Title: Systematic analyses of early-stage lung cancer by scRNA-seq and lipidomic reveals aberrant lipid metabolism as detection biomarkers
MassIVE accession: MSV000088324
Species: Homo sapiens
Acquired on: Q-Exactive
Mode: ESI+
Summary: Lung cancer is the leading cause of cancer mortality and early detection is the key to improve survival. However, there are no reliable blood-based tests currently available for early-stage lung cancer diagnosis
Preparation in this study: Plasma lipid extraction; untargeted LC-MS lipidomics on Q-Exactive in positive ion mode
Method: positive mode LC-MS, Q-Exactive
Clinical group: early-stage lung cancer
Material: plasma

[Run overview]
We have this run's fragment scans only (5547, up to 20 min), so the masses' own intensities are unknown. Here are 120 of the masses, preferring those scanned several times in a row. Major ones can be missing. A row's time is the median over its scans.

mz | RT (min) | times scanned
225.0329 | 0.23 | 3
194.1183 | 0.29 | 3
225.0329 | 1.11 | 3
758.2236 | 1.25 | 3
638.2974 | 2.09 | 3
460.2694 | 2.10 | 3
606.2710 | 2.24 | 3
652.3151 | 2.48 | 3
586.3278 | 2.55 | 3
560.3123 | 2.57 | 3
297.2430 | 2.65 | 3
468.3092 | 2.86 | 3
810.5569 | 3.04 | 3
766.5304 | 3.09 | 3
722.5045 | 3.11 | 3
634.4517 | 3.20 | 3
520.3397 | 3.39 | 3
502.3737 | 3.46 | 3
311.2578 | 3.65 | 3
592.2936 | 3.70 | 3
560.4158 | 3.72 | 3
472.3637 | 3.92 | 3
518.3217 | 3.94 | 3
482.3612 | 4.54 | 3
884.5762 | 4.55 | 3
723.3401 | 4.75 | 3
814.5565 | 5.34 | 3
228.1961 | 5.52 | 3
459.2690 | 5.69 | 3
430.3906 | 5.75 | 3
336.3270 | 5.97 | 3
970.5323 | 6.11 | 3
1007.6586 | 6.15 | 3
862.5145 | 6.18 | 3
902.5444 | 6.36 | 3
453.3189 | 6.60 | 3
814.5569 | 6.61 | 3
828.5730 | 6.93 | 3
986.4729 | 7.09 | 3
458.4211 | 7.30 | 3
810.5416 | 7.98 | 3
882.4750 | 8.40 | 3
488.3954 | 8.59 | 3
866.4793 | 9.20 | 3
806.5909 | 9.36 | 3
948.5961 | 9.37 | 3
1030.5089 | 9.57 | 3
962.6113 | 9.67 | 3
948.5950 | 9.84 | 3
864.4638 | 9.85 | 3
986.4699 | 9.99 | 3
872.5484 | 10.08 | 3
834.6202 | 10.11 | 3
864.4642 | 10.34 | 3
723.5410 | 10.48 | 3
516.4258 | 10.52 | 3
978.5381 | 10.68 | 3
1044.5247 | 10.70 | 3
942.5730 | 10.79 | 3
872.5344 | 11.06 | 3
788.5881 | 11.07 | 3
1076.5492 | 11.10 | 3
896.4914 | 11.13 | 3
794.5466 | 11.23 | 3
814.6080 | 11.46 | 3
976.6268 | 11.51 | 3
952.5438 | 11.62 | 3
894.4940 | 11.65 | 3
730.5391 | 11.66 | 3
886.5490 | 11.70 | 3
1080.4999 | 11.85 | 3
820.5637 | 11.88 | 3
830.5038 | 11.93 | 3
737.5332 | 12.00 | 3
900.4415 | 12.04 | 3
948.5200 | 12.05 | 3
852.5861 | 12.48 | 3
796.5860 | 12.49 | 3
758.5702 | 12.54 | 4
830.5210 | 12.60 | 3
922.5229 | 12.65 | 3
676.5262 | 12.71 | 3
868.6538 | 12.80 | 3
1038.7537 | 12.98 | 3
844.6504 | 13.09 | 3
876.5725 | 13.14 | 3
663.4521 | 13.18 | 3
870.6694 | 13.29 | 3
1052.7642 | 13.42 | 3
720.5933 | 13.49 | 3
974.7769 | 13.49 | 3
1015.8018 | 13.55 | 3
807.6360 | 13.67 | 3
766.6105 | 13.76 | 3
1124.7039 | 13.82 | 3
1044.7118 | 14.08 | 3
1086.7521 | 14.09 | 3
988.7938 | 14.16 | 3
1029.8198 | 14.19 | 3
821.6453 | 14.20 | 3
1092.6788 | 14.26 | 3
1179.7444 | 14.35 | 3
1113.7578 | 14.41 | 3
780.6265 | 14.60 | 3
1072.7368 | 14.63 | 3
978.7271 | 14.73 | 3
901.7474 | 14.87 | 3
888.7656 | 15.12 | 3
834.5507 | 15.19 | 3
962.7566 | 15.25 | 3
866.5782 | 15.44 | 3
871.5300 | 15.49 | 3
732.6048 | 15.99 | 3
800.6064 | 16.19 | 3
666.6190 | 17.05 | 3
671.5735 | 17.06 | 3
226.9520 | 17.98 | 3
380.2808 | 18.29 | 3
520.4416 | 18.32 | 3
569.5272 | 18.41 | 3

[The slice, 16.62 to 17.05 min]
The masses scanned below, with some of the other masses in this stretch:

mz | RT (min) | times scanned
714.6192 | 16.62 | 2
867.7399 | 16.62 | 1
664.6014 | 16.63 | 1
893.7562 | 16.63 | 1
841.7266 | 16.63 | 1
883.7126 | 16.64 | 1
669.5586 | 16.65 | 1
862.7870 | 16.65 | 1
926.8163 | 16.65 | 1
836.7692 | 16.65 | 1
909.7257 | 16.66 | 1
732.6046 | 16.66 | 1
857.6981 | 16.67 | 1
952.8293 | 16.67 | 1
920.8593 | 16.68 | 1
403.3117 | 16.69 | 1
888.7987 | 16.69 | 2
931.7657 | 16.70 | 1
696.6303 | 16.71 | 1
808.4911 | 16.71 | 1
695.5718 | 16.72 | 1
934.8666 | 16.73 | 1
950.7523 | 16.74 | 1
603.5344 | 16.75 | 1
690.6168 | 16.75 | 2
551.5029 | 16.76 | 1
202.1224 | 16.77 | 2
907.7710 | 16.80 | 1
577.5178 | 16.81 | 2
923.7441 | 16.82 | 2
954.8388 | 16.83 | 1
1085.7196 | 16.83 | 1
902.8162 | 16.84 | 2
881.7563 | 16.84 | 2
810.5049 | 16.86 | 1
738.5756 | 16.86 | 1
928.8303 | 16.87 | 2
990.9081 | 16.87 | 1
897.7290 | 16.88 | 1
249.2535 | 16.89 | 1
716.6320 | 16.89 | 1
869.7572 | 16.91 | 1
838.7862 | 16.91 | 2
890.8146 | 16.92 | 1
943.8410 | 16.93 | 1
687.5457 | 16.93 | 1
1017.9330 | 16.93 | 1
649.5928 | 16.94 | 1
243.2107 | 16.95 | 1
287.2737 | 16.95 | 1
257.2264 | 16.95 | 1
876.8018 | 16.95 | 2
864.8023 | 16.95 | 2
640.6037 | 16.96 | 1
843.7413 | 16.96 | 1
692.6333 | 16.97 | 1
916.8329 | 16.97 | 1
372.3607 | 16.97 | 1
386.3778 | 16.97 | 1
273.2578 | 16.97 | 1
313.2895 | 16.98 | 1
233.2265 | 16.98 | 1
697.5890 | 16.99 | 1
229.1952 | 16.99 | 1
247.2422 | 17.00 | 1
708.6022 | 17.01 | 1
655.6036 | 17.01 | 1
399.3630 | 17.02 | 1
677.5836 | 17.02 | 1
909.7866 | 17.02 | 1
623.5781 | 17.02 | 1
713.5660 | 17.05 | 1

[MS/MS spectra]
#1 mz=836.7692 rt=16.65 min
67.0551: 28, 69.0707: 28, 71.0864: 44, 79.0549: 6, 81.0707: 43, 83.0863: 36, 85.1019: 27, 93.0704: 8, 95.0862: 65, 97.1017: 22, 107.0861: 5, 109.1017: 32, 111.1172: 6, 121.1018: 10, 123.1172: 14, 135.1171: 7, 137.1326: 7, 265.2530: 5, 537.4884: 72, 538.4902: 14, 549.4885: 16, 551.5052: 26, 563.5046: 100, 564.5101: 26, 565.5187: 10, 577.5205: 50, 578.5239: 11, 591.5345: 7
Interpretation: [M+NH4]+ of TG 49:1, C52H98O6 (rule-based lipid annotation).
Peaks:
67.0551: C5H7+
69.0707: C5H9+
71.0864: C5H11+
79.0549: C6H7+
81.0707: C6H9+
83.0863: C6H11+
85.1019: C6H13+
93.0704: C7H9+
95.0862: C7H11+
97.1017: C7H13+
107.0861: C8H11+
109.1017: C8H13+
111.1172: C8H15+
121.1018: C9H13+
123.1172: C9H15+
135.1171: C10H15+
137.1326: C10H17+
265.2530: C18H33O+
537.4884: C34H65O4+
549.4885: C35H65O4+
551.5052: C35H67O4+
563.5046: C36H67O4+
565.5187: C36H69O4+
577.5205: C37H69O4+
591.5345: C38H71O4+

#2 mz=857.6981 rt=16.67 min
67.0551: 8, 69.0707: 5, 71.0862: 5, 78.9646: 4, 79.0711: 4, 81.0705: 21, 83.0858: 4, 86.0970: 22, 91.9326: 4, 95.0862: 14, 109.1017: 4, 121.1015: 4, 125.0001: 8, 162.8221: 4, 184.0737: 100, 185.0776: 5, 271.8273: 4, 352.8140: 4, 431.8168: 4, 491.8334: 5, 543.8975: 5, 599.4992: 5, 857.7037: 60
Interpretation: Comes out with scan 1, and the two masses fit one molecule, C52H98O6, as [M+NH4]+ there and [M+K]+ here. From this scan alone: Fragments with one fitting formula: 95.0862 C7H11+, 86.0970 C5H12N+, 81.0705 C6H9+, 67.0551 C5H7+. No formula scored well. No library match.

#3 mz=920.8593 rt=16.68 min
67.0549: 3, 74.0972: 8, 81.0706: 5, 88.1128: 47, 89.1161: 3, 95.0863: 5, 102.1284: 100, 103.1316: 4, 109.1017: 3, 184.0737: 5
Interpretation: Tentative composition C58H114NO6+. (p = 0.84).
Peaks:
81.0706: C6H9+
95.0863: C7H11+

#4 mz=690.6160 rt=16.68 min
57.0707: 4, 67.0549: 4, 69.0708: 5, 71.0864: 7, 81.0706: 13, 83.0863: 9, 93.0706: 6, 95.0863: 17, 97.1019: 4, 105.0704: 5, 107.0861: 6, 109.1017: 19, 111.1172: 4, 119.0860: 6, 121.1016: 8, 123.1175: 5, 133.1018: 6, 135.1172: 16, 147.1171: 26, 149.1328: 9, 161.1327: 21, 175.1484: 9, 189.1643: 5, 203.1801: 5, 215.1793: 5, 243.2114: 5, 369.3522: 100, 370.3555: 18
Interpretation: Level 3: CE 20:4 | C47H76O2 | [M+NH4]+.
Peaks:
57.0707: C4H9+
67.0549: C5H7+
69.0708: C5H9+
71.0864: C5H11+
81.0706: C6H9+
83.0863: C6H11+
93.0706: C7H9+
95.0863: C7H11+
97.1019: C7H13+
105.0704: C8H9+
107.0861: C8H11+
109.1017: C8H13+
119.0860: C9H11+
121.1016: C9H13+
123.1175: C9H15+
133.1018: C10H13+
135.1172: C10H15+
147.1171: C11H15+
149.1328: C11H17+
161.1327: C12H17+
175.1484: C13H19+
189.1643: C14H21+
203.1801: C15H23+
215.1793: C16H23+
243.2114: C18H27+
369.3522: C27H45+

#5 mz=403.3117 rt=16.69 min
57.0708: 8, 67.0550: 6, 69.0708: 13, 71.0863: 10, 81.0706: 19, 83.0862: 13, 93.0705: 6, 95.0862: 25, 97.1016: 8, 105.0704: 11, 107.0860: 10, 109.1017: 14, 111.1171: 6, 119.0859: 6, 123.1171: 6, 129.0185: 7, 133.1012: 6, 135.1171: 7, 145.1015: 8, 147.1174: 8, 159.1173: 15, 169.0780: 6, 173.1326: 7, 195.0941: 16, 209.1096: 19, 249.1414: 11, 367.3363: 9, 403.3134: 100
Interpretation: Neutral losses: HCl to 367.3363. Fragments with one fitting formula: 159.1173 C12H15+, 147.1174 C11H15+, 145.1015 C11H13+, 135.1171 C10H15+, 123.1171 C9H15+, 119.0859 C9H11+, 111.1171 C8H15+, 109.1017 C8H13+, 107.0860 C8H11+, 105.0704 C8H9+, 97.1016 C7H13+, 95.0862 C7H11+, 93.0705 C7H9+, 83.0862 C6H11+, 81.0706 C6H9+, 71.0863 C5H11+, 69.0708 C5H9+, 67.0550 C5H7+, 57.0708 C4H9+. Candidate ion formulas, none certain: C28H39N2+, score 0.37. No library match.

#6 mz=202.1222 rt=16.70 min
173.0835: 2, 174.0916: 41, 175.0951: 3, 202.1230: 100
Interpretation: [M+H]+ of C13H15NO; best candidate, uncertain: 6-ethoxy-2,4-dimethylquinoline, CCOc1ccc2nc(C)cc(C)c2c1. (p = 0.66).
Peaks:
174.0916: C11H12NO+ (C2H4 lost)
202.1230: C13H16NO+ (precursor)
Chance of each structure for C13H15NO [M+H]+:
6-ethoxy-2,4-dimethylquinoline, CCOc1ccc2nc(C)cc(C)c2c1 66%
not listed 34%

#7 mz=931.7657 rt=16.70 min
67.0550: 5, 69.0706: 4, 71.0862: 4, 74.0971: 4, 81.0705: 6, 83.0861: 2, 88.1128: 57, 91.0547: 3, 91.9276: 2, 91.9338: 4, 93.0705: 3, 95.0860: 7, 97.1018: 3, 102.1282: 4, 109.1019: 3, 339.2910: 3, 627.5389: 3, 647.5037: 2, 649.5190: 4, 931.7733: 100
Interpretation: Composition C59H104NaO6+; not identified further. This ion alone may not settle the call.

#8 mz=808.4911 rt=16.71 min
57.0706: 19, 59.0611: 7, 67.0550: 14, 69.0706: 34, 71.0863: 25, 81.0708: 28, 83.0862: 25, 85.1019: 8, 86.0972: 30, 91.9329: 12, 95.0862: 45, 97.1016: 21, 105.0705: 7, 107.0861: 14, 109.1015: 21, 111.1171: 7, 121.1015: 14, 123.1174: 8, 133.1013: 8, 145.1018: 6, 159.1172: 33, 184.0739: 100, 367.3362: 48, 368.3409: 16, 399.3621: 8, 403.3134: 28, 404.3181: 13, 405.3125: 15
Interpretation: Fragments with one fitting formula: 145.1018 C11H13+, 123.1174 C9H15+, 121.1015 C9H13+, 111.1171 C8H15+, 109.1015 C8H13+, 107.0861 C8H11+, 105.0705 C8H9+, 97.1016 C7H13+, 95.0862 C7H11+, 86.0972 C5H12N+, 85.1019 C6H13+, 83.0862 C6H11+, 81.0708 C6H9+, 71.0863 C5H11+, 69.0706 C5H9+, 67.0550 C5H7+, 59.0611 C2H7N2+, 57.0706 C4H9+. No formula scored well. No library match.

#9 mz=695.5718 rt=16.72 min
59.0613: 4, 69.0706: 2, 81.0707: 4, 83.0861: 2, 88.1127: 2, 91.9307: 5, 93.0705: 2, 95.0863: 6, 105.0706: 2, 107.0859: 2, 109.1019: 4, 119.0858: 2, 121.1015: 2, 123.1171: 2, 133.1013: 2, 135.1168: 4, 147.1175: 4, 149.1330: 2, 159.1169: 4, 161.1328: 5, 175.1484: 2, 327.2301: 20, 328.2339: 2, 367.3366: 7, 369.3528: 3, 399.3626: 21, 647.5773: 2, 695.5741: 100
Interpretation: Appears at about the same time as scan 4, and together they fit one molecule, C47H76O2, as [M+NH4]+ there and [M+Na]+ here. A weak lead: CE 20:4, C47H76O2, [M+Na]+. (p = 0.63).
Peaks:
69.0706: C5H9+
81.0707: C6H9+
83.0861: C6H11+
93.0705: C7H9+
95.0863: C7H11+
105.0706: C8H9+
107.0859: C8H11+
109.1019: C8H13+
119.0858: C9H11+
121.1015: C9H13+
123.1171: C9H15+
133.1013: C10H13+
135.1168: C10H15+
147.1175: C11H15+
149.1330: C11H17+
159.1169: C12H15+
161.1328: C12H17+
175.1484: C13H19+
327.2301: C20H32NaO2+
695.5741: C47H76NaO2+ (precursor)

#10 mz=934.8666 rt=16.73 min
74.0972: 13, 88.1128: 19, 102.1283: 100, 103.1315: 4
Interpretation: Tentative composition C59H114NO6+. What was isolated is the M+2 isotope of that ion. (p = 0.82)

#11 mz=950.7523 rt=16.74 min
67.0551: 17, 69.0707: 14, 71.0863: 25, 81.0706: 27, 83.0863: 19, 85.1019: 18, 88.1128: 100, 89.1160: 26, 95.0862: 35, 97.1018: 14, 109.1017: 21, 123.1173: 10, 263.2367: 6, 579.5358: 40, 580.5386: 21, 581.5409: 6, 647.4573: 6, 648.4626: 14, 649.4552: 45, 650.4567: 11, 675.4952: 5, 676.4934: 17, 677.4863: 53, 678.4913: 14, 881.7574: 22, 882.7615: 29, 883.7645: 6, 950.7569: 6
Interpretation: Tentative composition C58H105KNO6+. This ion alone may not settle the call. (p = 0.59).
Peaks:
67.0551: C5H7+
69.0707: C5H9+
71.0863: C5H11+
81.0706: C6H9+
83.0863: C6H11+
85.1019: C6H13+
88.1128: C5H14N+
95.0862: C7H11+
97.1018: C7H13+
109.1017: C8H13+
123.1173: C9H15+
263.2367: C18H31O+
579.5358: C37H71O4+
648.4626: C36H67KNO6+
675.4952: C39H72KO6+
676.4934: C38H71KNO6+
881.7574: C57H101O6+ (CH4KN lost)
882.7615: C56H100NO6+ (C2H5K lost)
950.7569: C58H105KNO6+ (precursor)

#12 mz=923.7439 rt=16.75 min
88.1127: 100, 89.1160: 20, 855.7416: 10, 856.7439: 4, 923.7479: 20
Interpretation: Composition C57H104KO6+; not identified further. This ion alone may not settle the call. Much of the strong signal is not assigned to this ion.

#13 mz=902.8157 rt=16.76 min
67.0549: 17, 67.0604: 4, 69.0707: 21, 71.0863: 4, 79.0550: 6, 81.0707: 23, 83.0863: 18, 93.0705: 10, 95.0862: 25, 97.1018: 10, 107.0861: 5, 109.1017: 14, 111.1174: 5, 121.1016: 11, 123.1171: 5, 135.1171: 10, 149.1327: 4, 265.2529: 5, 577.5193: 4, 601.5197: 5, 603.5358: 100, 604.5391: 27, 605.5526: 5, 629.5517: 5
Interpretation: Level 3: TG 54:3 | C57H104O6 | [M+NH4]+.
Peaks:
67.0549: C5H7+
69.0707: C5H9+
71.0863: C5H11+
79.0550: C6H7+
81.0707: C6H9+
83.0863: C6H11+
93.0705: C7H9+
95.0862: C7H11+
97.1018: C7H13+
107.0861: C8H11+
109.1017: C8H13+
111.1174: C8H15+
121.1016: C9H13+
123.1171: C9H15+
135.1171: C10H15+
265.2529: C18H33O+
577.5193: C37H69O4+
601.5197: C39H69O4+
603.5358: C39H71O4+
605.5526: C39H73O4+
629.5517: C41H73O4+

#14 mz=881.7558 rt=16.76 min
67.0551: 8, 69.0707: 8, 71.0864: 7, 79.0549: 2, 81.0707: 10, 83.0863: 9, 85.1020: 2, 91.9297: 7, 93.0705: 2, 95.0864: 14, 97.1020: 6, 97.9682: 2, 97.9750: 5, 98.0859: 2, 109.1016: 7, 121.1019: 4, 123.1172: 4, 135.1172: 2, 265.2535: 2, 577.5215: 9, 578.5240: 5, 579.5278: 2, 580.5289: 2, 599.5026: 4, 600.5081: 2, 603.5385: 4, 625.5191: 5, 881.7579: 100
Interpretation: C55H102NaO6+; most likely C55H102O6 as [M+Na]+. No structure assigned. (p = 0.88).
Peaks:
67.0551: C5H7+
69.0707: C5H9+
71.0864: C5H11+
79.0549: C6H7+
81.0707: C6H9+
83.0863: C6H11+
85.1020: C6H13+
93.0705: C7H9+
95.0864: C7H11+
97.1020: C7H13+
109.1016: C8H13+
121.1019: C9H13+
123.1172: C9H15+
135.1172: C10H15+
625.5191: C39H70NaO4+
881.7579: C55H102NaO6+ (precursor)

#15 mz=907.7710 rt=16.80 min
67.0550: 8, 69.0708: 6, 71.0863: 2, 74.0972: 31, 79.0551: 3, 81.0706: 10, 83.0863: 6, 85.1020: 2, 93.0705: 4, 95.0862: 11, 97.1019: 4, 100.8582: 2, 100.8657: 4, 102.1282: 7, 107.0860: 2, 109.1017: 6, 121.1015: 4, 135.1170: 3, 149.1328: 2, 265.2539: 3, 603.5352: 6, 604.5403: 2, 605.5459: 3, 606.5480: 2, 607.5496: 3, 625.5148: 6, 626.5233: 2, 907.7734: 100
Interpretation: Comes out with scan 13, and the two masses fit one molecule, C57H104O6, as [M+NH4]+ there and [M+Na]+ here. So this ion is probably C57H104NaO6+.
Peaks:
67.0550: C5H7+
69.0708: C5H9+
71.0863: C5H11+
79.0551: C6H7+
81.0706: C6H9+
83.0863: C6H11+
85.1020: C6H13+
93.0705: C7H9+
95.0862: C7H11+
97.1019: C7H13+
107.0860: C8H11+
109.1017: C8H13+
121.1015: C9H13+
135.1170: C10H15+
149.1328: C11H17+
265.2539: C18H33O+
605.5459: C37H74NaO4+
625.5148: C39H70NaO4+
907.7734: C57H104NaO6+ (precursor)

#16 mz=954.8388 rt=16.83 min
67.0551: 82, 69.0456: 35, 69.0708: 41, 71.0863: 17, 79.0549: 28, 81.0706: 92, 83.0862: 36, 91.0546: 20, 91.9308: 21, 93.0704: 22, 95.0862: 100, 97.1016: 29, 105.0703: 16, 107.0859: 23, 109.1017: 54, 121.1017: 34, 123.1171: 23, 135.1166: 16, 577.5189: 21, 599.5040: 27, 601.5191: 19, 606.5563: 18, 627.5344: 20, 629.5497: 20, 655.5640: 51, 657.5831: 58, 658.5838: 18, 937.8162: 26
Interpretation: Tentative composition C61H112NO6+.
Peaks:
67.0551: C5H7+
69.0708: C5H9+
71.0863: C5H11+
79.0549: C6H7+
81.0706: C6H9+
83.0862: C6H11+
91.0546: C7H7+
93.0704: C7H9+
95.0862: C7H11+
97.1016: C7H13+
105.0703: C8H9+
107.0859: C8H11+
109.1017: C8H13+
121.1017: C9H13+
123.1171: C9H15+
135.1166: C10H15+
577.5189: C37H69O4+
599.5040: C39H67O4+
601.5191: C39H69O4+
627.5344: C41H71O4+
629.5497: C41H73O4+
655.5640: C43H75O4+
657.5831: C43H77O4+

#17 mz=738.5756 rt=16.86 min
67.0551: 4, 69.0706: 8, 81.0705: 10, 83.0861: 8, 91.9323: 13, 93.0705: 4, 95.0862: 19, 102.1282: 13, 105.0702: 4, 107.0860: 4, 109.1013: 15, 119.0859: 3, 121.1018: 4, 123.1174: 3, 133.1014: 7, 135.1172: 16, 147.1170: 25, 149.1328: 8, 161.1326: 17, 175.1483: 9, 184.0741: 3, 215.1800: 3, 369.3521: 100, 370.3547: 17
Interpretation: Fragments with one fitting formula: 135.1172 C10H15+, 102.1282 C6H16N+, 95.0862 C7H11+, 83.0861 C6H11+, 81.0705 C6H9+, 69.0706 C5H9+. No formula scored well. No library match.

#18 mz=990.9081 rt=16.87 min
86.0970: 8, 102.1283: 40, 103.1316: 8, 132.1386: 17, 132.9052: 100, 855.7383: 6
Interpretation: Fragments with one fitting formula: 132.1386 C7H18NO+, 102.1283 C6H16N+, 86.0970 C5H12N+. No formula scored well. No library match.

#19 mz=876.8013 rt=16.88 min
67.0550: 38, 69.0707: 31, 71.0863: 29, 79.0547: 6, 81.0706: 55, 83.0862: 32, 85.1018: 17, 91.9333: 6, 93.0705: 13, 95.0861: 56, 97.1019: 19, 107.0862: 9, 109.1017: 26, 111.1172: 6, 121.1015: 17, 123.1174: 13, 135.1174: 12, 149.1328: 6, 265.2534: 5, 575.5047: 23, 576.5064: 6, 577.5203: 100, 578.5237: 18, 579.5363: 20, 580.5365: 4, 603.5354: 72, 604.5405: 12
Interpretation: Level 3: TG 52:2 | C55H102O6 | [M+NH4]+.
Peaks:
67.0550: C5H7+
69.0707: C5H9+
71.0863: C5H11+
79.0547: C6H7+
81.0706: C6H9+
83.0862: C6H11+
85.1018: C6H13+
93.0705: C7H9+
95.0861: C7H11+
97.1019: C7H13+
107.0862: C8H11+
109.1017: C8H13+
111.1172: C8H15+
121.1015: C9H13+
123.1174: C9H15+
135.1174: C10H15+
149.1328: C11H17+
265.2534: C18H33O+
575.5047: C37H67O4+
577.5203: C37H69O4+
579.5363: C37H71O4+
580.5365: C36H70NO4+
603.5354: C39H71O4+

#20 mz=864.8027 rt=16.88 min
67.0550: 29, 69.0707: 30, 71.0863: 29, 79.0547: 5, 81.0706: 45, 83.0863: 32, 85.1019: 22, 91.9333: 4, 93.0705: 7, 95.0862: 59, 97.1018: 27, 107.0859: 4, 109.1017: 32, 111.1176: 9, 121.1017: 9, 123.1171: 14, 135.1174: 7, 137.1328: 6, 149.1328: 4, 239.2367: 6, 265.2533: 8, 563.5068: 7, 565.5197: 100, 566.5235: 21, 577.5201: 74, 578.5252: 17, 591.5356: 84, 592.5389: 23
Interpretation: Level 3: TG 51:1 | C54H102O6 | [M+NH4]+.
Peaks:
67.0550: C5H7+
69.0707: C5H9+
71.0863: C5H11+
79.0547: C6H7+
81.0706: C6H9+
83.0863: C6H11+
85.1019: C6H13+
93.0705: C7H9+
95.0862: C7H11+
97.1018: C7H13+
107.0859: C8H11+
109.1017: C8H13+
111.1176: C8H15+
121.1017: C9H13+
123.1171: C9H15+
135.1174: C10H15+
137.1328: C10H17+
149.1328: C11H17+
239.2367: C16H31O+
265.2533: C18H33O+
563.5068: C36H67O4+
565.5197: C36H69O4+
577.5201: C37H69O4+
591.5356: C38H71O4+

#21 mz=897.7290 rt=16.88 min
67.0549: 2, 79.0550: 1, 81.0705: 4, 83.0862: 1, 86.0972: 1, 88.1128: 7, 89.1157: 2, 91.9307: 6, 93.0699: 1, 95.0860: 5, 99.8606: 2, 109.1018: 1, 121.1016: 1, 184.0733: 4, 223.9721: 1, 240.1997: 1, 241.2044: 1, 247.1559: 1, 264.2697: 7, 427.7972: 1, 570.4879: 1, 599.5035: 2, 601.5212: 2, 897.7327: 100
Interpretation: Appears at about the same time as scan 19, and the two masses fit one molecule, C55H102O6, as [M+NH4]+ there and [M+K]+ here. Going by this scan only: Fragments with one fitting formula: 121.1016 C9H13+, 109.1018 C8H13+, 95.0860 C7H11+, 88.1128 C5H14N+, 86.0972 C5H12N+, 83.0862 C6H11+, 81.0705 C6H9+, 79.0550 C6H7+, 67.0549 C5H7+. No formula scored well. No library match.

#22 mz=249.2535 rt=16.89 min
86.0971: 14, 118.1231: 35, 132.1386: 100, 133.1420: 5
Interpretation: Fragments with one fitting formula: 132.1386 C7H18NO+, 118.1231 C6H16NO+. No formula scored well. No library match.

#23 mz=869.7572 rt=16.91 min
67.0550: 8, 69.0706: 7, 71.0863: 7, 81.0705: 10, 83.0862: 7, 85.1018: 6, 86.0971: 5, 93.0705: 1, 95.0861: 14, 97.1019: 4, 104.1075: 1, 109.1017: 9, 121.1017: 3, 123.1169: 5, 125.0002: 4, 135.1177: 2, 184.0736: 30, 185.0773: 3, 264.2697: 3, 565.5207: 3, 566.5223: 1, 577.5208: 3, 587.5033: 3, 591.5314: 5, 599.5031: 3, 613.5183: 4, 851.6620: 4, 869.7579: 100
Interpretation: Appears at about the same time as scan 20, and together they fit one molecule, C54H102O6, as [M+NH4]+ there and [M+Na]+ here. From this scan alone: Fragments with one fitting formula: 135.1177 C10H15+, 121.1017 C9H13+, 109.1017 C8H13+, 97.1019 C7H13+, 95.0861 C7H11+, 86.0971 C5H12N+, 85.1018 C6H13+, 83.0862 C6H11+, 81.0705 C6H9+, 71.0863 C5H11+, 69.0706 C5H9+, 67.0550 C5H7+. No formula scored well. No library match.

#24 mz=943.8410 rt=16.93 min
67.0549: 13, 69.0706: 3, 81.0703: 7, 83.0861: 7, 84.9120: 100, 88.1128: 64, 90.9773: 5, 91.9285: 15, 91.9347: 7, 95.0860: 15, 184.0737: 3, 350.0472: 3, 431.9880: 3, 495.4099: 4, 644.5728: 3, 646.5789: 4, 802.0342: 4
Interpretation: Tentative composition C59H111N2O6+. This ion alone may not settle the call. Much of the strong signal is not assigned to this ion.

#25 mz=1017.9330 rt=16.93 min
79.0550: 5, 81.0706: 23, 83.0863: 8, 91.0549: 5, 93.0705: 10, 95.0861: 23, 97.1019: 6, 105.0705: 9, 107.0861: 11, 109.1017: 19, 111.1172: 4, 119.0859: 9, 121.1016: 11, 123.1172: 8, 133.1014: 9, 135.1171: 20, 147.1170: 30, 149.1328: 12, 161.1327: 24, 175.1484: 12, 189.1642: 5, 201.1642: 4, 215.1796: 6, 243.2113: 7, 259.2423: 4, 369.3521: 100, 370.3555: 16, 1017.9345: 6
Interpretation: Fragments with one fitting formula: 135.1171 C10H15+, 133.1014 C10H13+, 123.1172 C9H15+, 121.1016 C9H13+, 119.0859 C9H11+, 109.1017 C8H13+, 107.0861 C8H11+, 105.0705 C8H9+, 97.1019 C7H13+, 95.0861 C7H11+, 93.0705 C7H9+, 91.0549 C7H7+, 83.0863 C6H11+, 81.0706 C6H9+. No formula scored well. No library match.

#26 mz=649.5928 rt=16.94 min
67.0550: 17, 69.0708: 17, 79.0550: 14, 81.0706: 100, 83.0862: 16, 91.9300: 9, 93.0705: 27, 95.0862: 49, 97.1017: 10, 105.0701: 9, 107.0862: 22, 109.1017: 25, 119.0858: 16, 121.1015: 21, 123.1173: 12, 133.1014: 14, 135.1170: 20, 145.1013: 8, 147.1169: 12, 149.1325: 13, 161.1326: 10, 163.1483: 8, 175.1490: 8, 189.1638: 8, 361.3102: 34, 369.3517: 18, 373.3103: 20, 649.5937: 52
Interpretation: A weak lead: CE 18:2, C45H76O2, [M+H]+. (p = 0.54).
Peaks:
67.0550: C5H7+
69.0708: C5H9+
79.0550: C6H7+
81.0706: C6H9+
83.0862: C6H11+
93.0705: C7H9+
95.0862: C7H11+
97.1017: C7H13+
105.0701: C8H9+
107.0862: C8H11+
109.1017: C8H13+
119.0858: C9H11+
121.1015: C9H13+
123.1173: C9H15+
133.1014: C10H13+
135.1170: C10H15+
145.1013: C11H13+
147.1169: C11H15+
149.1325: C11H17+
161.1326: C12H17+
163.1483: C12H19+
175.1490: C13H19+
189.1638: C14H21+
361.3102: C24H41O2+
369.3517: C27H45+
373.3103: C25H41O2+
649.5937: C45H77O2+ (precursor)

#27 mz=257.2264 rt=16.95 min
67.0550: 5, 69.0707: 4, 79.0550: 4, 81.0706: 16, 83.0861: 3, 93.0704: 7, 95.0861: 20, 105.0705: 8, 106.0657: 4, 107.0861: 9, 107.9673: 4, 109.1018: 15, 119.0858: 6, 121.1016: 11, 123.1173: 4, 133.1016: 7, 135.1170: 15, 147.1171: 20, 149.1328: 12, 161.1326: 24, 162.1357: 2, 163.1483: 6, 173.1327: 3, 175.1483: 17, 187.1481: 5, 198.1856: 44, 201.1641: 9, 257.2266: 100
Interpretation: Composition C19H29+; not identified further. (p = 0.97).
Peaks:
67.0550: C5H7+
69.0707: C5H9+
79.0550: C6H7+
81.0706: C6H9+
83.0861: C6H11+
93.0704: C7H9+
95.0861: C7H11+
105.0705: C8H9+
107.0861: C8H11+
109.1018: C8H13+
119.0858: C9H11+
121.1016: C9H13+
123.1173: C9H15+
133.1016: C10H13+
135.1170: C10H15+
147.1171: C11H15+
149.1328: C11H17+
161.1326: C12H17+ (C7H12 lost)
163.1483: C12H19+ (C7H10 lost)
173.1327: C13H17+ (C6H12 lost)
175.1483: C13H19+ (C6H10 lost)
187.1481: C14H19+ (C5H10 lost)
201.1641: C15H21+ (C4H8 lost)
257.2266: C19H29+ (precursor)
Chance of each structure:
CC12C=CCC1C1CC=C3CCCCC3(C)C1CC2 as [M+H]+ 21%
Androstenol, CC12C=CCC1C1CCC3CC(O)CCC3(C)C1CC2 as [M+H-H2O]+ 7%
Androstane-3,17-diol, CC12CCC3C(CCC4CC(O)CCC43C)C1CCC2O as [M+H-2H2O]+ 6%
CC12CCCC=C1CCC1C2CCC2(C)C(O)CCC12 as [M+H-H2O]+ 4%
not listed 62%

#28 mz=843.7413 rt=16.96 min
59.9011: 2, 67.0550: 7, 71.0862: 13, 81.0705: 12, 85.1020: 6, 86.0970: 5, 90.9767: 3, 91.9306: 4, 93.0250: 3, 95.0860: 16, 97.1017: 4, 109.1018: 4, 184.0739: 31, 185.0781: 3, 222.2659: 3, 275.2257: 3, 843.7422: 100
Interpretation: Fragments with one fitting formula: 109.1018 C8H13+, 97.1017 C7H13+, 95.0860 C7H11+, 86.0970 C5H12N+, 85.1020 C6H13+, 81.0705 C6H9+, 71.0862 C5H11+, 67.0550 C5H7+. No formula scored well. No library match.

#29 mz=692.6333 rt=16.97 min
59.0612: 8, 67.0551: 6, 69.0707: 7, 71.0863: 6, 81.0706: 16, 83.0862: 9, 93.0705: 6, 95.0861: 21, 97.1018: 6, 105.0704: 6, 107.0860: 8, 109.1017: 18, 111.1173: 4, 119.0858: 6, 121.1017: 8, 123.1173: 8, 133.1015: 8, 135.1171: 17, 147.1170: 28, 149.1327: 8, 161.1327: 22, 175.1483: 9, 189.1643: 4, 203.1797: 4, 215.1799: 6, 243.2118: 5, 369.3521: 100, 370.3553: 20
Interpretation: cholesteryl ester; CE 20:3; C47H78O2; [M+NH4]+.
Peaks:
67.0551: C5H7+
69.0707: C5H9+
71.0863: C5H11+
81.0706: C6H9+
83.0862: C6H11+
93.0705: C7H9+
95.0861: C7H11+
97.1018: C7H13+
105.0704: C8H9+
107.0860: C8H11+
109.1017: C8H13+
111.1173: C8H15+
119.0858: C9H11+
121.1017: C9H13+
123.1173: C9H15+
133.1015: C10H13+
135.1171: C10H15+
147.1170: C11H15+
149.1327: C11H17+
161.1327: C12H17+
175.1483: C13H19+
189.1643: C14H21+
203.1797: C15H23+
215.1799: C16H23+
243.2118: C18H27+
369.3521: C27H45+

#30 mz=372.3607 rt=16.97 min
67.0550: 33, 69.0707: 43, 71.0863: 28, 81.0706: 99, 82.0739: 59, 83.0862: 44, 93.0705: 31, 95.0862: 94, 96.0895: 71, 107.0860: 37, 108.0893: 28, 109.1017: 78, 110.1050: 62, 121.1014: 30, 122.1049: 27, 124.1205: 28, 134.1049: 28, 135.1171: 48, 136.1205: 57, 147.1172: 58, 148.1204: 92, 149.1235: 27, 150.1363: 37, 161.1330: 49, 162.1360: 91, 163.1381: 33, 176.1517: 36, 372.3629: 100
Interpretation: Fragments with one fitting formula: 161.1330 C12H17+, 147.1172 C11H15+, 135.1171 C10H15+, 121.1014 C9H13+, 109.1017 C8H13+, 107.0860 C8H11+, 95.0862 C7H11+, 93.0705 C7H9+, 83.0862 C6H11+, 81.0706 C6H9+, 71.0863 C5H11+, 69.0707 C5H9+, 67.0550 C5H7+. No formula scored well. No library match.

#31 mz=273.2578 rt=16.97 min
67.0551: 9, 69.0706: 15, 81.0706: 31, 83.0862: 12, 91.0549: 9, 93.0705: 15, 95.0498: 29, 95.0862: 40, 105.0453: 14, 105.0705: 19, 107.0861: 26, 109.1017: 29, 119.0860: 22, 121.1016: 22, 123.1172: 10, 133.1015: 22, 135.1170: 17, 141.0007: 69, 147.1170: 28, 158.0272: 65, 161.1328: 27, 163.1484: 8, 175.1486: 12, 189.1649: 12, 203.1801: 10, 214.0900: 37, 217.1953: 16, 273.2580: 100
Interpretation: Tentative composition C20H33+. (p = 0.74).
Peaks:
67.0551: C5H7+
69.0706: C5H9+
81.0706: C6H9+
83.0862: C6H11+
91.0549: C7H7+
93.0705: C7H9+
95.0862: C7H11+
105.0705: C8H9+
107.0861: C8H11+
109.1017: C8H13+
119.0860: C9H11+
121.1016: C9H13+
123.1172: C9H15+
133.1015: C10H13+
135.1170: C10H15+
147.1170: C11H15+
161.1328: C12H17+
163.1484: C12H19+
175.1486: C13H19+ (C7H14 lost)
189.1649: C14H21+ (C6H12 lost)
203.1801: C15H23+ (C5H10 lost)
217.1953: C16H25+ (C4H8 lost)
273.2580: C20H33+ (precursor)

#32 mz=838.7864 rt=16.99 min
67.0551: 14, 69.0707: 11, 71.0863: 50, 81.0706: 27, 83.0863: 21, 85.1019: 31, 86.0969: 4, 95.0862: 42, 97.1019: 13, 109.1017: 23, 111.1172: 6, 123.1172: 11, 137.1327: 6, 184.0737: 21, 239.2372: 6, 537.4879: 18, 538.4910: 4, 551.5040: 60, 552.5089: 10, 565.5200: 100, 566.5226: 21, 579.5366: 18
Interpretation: Level 3: TG 49:0 | C52H100O6 | [M+NH4]+. Only the total of carbons and double bonds is known.
Peaks:
67.0551: C5H7+
69.0707: C5H9+
71.0863: C5H11+
81.0706: C6H9+
83.0863: C6H11+
85.1019: C6H13+
95.0862: C7H11+
97.1019: C7H13+
109.1017: C8H13+
111.1172: C8H15+
123.1172: C9H15+
137.1327: C10H17+
239.2372: C16H31O+
537.4879: C34H65O4+
551.5040: C35H67O4+
565.5200: C36H69O4+
579.5366: C37H71O4+

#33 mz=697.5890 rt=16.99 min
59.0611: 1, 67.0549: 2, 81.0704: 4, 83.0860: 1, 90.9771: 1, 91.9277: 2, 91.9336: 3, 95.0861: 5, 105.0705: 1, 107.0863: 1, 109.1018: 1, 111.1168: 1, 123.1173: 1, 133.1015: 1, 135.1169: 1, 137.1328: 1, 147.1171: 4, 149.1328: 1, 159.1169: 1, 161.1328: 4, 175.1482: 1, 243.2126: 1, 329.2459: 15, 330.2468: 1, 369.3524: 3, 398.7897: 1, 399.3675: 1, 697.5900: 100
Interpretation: Appears at about the same time as scan 29, and together they fit one molecule, C47H78O2, as [M+NH4]+ there and [M+Na]+ here. A weak lead: CE 20:3, C47H78O2, [M+Na]+. (p = 0.53).
Peaks:
67.0549: C5H7+
81.0704: C6H9+
83.0860: C6H11+
95.0861: C7H11+
105.0705: C8H9+
107.0863: C8H11+
109.1018: C8H13+
111.1168: C8H15+
123.1173: C9H15+
133.1015: C10H13+
135.1169: C10H15+
137.1328: C10H17+
147.1171: C11H15+
149.1328: C11H17+
159.1169: C12H15+
161.1328: C12H17+
175.1482: C13H19+
243.2126: C18H27+
329.2459: C20H34NaO2+
697.5900: C47H78NaO2+ (precursor)

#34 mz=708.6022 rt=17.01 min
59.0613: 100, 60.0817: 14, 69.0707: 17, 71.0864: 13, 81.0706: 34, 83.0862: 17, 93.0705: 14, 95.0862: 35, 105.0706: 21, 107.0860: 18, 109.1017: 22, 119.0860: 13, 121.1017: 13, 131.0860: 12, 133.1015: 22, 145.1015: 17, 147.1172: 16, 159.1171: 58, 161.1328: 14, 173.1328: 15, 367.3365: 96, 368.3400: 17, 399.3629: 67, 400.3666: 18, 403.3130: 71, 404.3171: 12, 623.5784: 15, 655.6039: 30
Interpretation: Tentative composition C44H83ClNO3+. (p = 0.86).
Peaks:
69.0707: C5H9+
71.0864: C5H11+
81.0706: C6H9+
83.0862: C6H11+
93.0705: C7H9+
95.0862: C7H11+
105.0706: C8H9+
107.0860: C8H11+
109.1017: C8H13+
119.0860: C9H11+
121.1017: C9H13+
131.0860: C10H11+
133.1015: C10H13+
145.1015: C11H13+
147.1172: C11H15+
159.1171: C12H15+
161.1328: C12H17+
173.1328: C13H17+
367.3365: C27H43+

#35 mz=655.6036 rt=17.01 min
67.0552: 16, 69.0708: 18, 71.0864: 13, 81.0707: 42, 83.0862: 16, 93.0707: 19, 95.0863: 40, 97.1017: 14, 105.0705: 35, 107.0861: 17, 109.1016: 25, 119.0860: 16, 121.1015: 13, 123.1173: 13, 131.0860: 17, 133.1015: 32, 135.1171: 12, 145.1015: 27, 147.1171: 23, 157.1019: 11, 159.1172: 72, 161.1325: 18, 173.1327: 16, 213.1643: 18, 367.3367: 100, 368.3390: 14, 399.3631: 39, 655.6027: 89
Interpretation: C44H79O3+; most likely C44H78O3 as [M+H]+. No structure assigned. (p = 0.88).
Peaks:
67.0552: C5H7+
69.0708: C5H9+
71.0864: C5H11+
81.0707: C6H9+
83.0862: C6H11+
93.0707: C7H9+
95.0863: C7H11+
97.1017: C7H13+
105.0705: C8H9+
107.0861: C8H11+
109.1016: C8H13+
119.0860: C9H11+
121.1015: C9H13+
123.1173: C9H15+
131.0860: C10H11+
133.1015: C10H13+
135.1171: C10H15+
145.1015: C11H13+
147.1171: C11H15+
157.1019: C12H13+
159.1172: C12H15+
161.1325: C12H17+
173.1327: C13H17+
213.1643: C16H21+
367.3367: C27H43+
399.3631: C28H47O+
655.6027: C44H79O3+ (precursor)

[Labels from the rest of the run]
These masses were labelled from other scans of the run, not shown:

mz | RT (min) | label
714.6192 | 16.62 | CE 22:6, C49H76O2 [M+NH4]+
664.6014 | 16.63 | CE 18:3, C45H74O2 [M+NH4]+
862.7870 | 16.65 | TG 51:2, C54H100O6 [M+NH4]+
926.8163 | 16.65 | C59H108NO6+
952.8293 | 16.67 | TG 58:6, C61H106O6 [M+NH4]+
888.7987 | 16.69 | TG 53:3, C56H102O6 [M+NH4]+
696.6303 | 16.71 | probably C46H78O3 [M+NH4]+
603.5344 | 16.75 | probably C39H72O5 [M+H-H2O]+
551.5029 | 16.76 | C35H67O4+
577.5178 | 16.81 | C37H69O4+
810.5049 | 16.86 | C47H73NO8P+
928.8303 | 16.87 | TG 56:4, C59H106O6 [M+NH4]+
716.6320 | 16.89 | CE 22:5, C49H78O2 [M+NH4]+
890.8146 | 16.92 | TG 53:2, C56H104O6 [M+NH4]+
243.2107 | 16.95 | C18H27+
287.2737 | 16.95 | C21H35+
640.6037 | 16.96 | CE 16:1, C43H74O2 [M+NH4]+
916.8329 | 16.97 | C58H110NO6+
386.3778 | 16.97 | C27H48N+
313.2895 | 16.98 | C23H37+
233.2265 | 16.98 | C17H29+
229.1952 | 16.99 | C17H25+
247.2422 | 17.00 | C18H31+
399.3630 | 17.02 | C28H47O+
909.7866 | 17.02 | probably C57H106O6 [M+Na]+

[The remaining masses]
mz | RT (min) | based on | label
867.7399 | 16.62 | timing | probably [M+Na]+ of the molecule that gives 862.7870 (TG 51:2)
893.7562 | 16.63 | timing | probably [M+Na]+ of the molecule that gives 888.7987 (TG 53:3)
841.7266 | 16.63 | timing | probably [M+Na]+ of the molecule that gives 836.7692 (TG 49:1)
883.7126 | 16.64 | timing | probably [M+K]+ of the molecule that gives 862.7870 (TG 51:2)
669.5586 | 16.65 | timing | probably [M+Na]+ of the molecule that gives 664.6014 (CE 18:3)
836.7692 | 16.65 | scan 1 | TG 49:1, C52H98O6 [M+NH4]+
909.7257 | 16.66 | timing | probably [M+K]+ of the molecule that gives 888.7987 (TG 53:3)
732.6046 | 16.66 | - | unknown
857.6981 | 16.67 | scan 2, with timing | probably [M+K]+ of the molecule that gives 836.7692 (TG 49:1)
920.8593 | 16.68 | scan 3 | tentatively C58H114NO6+
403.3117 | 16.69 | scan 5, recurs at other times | unknown (perhaps background, or a peak's tail)
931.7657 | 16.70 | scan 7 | probably C59H104NaO6+
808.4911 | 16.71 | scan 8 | unknown
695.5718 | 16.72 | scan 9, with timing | probably [M+Na]+ of the molecule that gives 690.6168 (CE 20:4)
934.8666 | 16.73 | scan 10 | perhaps an isotope peak of C59H114NO6+
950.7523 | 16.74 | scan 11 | tentatively C58H105KNO6+
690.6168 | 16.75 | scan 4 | CE 20:4, C47H76O2 [M+NH4]+
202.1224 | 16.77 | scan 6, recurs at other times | tentatively 6-ethoxy-2,4-dimethylquinoline, C13H15NO [M+H]+ (perhaps background, or a peak's tail)
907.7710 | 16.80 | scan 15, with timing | probably [M+Na]+ of the molecule that gives 902.8162 (TG 54:3)
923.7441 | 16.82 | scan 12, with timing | probably [M+K]+ of the molecule that gives 902.8162 (TG 54:3)
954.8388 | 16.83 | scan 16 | tentatively C61H112NO6+
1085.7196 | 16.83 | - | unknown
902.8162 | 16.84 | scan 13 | TG 54:3, C57H104O6 [M+NH4]+
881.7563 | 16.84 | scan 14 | probably C55H102O6 [M+Na]+
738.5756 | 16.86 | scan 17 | unknown
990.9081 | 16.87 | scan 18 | unknown
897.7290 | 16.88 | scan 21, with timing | probably [M+K]+ of the molecule that gives 876.8018 (TG 52:2)
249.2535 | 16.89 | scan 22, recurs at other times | unknown (perhaps background, or a peak's tail)
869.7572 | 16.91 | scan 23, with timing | probably [M+Na]+ of the molecule that gives 864.8023 (TG 51:1)
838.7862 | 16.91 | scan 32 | TG 49:0, C52H100O6 [M+NH4]+
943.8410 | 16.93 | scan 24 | tentatively C59H111N2O6+ (the spectrum may be mixed)
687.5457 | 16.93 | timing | probably [M+K]+ of the molecule that gives 649.5928 (tentatively CE 18:2)
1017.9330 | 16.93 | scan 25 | unknown
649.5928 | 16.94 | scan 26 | tentatively CE 18:2, C45H76O2 [M+H]+
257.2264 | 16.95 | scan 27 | C19H29+
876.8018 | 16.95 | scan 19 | TG 52:2, C55H102O6 [M+NH4]+
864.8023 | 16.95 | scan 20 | TG 51:1, C54H102O6 [M+NH4]+
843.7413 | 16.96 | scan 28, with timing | probably [M+Na]+ of the molecule that gives 838.7862 (TG 49:0)
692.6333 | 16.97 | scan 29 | CE 20:3, C47H78O2 [M+NH4]+
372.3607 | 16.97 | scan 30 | unknown
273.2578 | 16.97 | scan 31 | tentatively C20H33+
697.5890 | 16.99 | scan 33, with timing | probably [M+Na]+ of the molecule that gives 692.6333 (CE 20:3)
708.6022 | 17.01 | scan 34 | tentatively C44H83ClNO3+
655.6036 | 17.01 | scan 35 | probably C44H78O3 [M+H]+
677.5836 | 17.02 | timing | probably [M+Na]+ of the molecule that gives 655.6036 (C44H78O3)
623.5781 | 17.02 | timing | probably [M+H]+ of the molecule that gives 640.6037 (CE 16:1)
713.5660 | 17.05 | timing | probably [M+K]+ of the molecule that gives 692.6333 (CE 20:3)

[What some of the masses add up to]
- At 16.63 min, 2 masses probably come from one molecule, CE 18:3 (C45H74O2): 664.6014 [M+NH4]+ and 669.5586 [M+Na]+.
- At 16.65 min, 3 masses probably come from one molecule, TG 51:2 (C54H100O6): 862.7870 [M+NH4]+, 867.7399 [M+Na]+ and 883.7126 [M+K]+.
- At 16.65 min, 3 masses probably come from one molecule, TG 49:1 (C52H98O6): 836.7692 [M+NH4]+, 841.7266 [M+Na]+ and 857.6981 [M+K]+.
- At 16.69 min, 3 masses probably come from one molecule, TG 53:3 (C56H102O6): 888.7987 [M+NH4]+, 893.7562 [M+Na]+ and 909.7257 [M+K]+.
- At 16.75 min, 2 masses probably come from one molecule, CE 20:4 (C47H76O2): 690.6168 [M+NH4]+ and 695.5718 [M+Na]+.
- At 16.84 min, 3 masses probably come from one molecule, TG 54:3 (C57H104O6): 902.8162 [M+NH4]+, 907.7710 [M+Na]+ and 923.7441 [M+K]+.
- At 16.91 min, 2 masses probably come from one molecule, TG 49:0 (C52H100O6): 838.7862 [M+NH4]+ and 843.7413 [M+Na]+.
- At 16.94 min, 2 masses probably come from one molecule, tentatively CE 18:2 (C45H76O2): 649.5928 [M+H]+ and 687.5457 [M+K]+.
- At 16.95 min, 2 masses probably come from one molecule, TG 52:2 (C55H102O6): 876.8018 [M+NH4]+ and 897.7290 [M+K]+.
- At 16.95 min, 2 masses probably come from one molecule, TG 51:1 (C54H102O6): 864.8023 [M+NH4]+ and 869.7572 [M+Na]+.
- At 16.96 min, 2 masses probably come from one molecule, CE 16:1 (C43H74O2): 640.6037 [M+NH4]+ and 623.5781 [M+H]+.
- At 16.97 min, 3 masses probably come from one molecule, CE 20:3 (C47H78O2): 692.6333 [M+NH4]+, 697.5890 [M+Na]+ and 713.5660 [M+K]+.
- At 17.01 min, 2 masses probably come from one molecule, C44H78O3: 655.6036 [M+H]+ and 677.5836 [M+Na]+.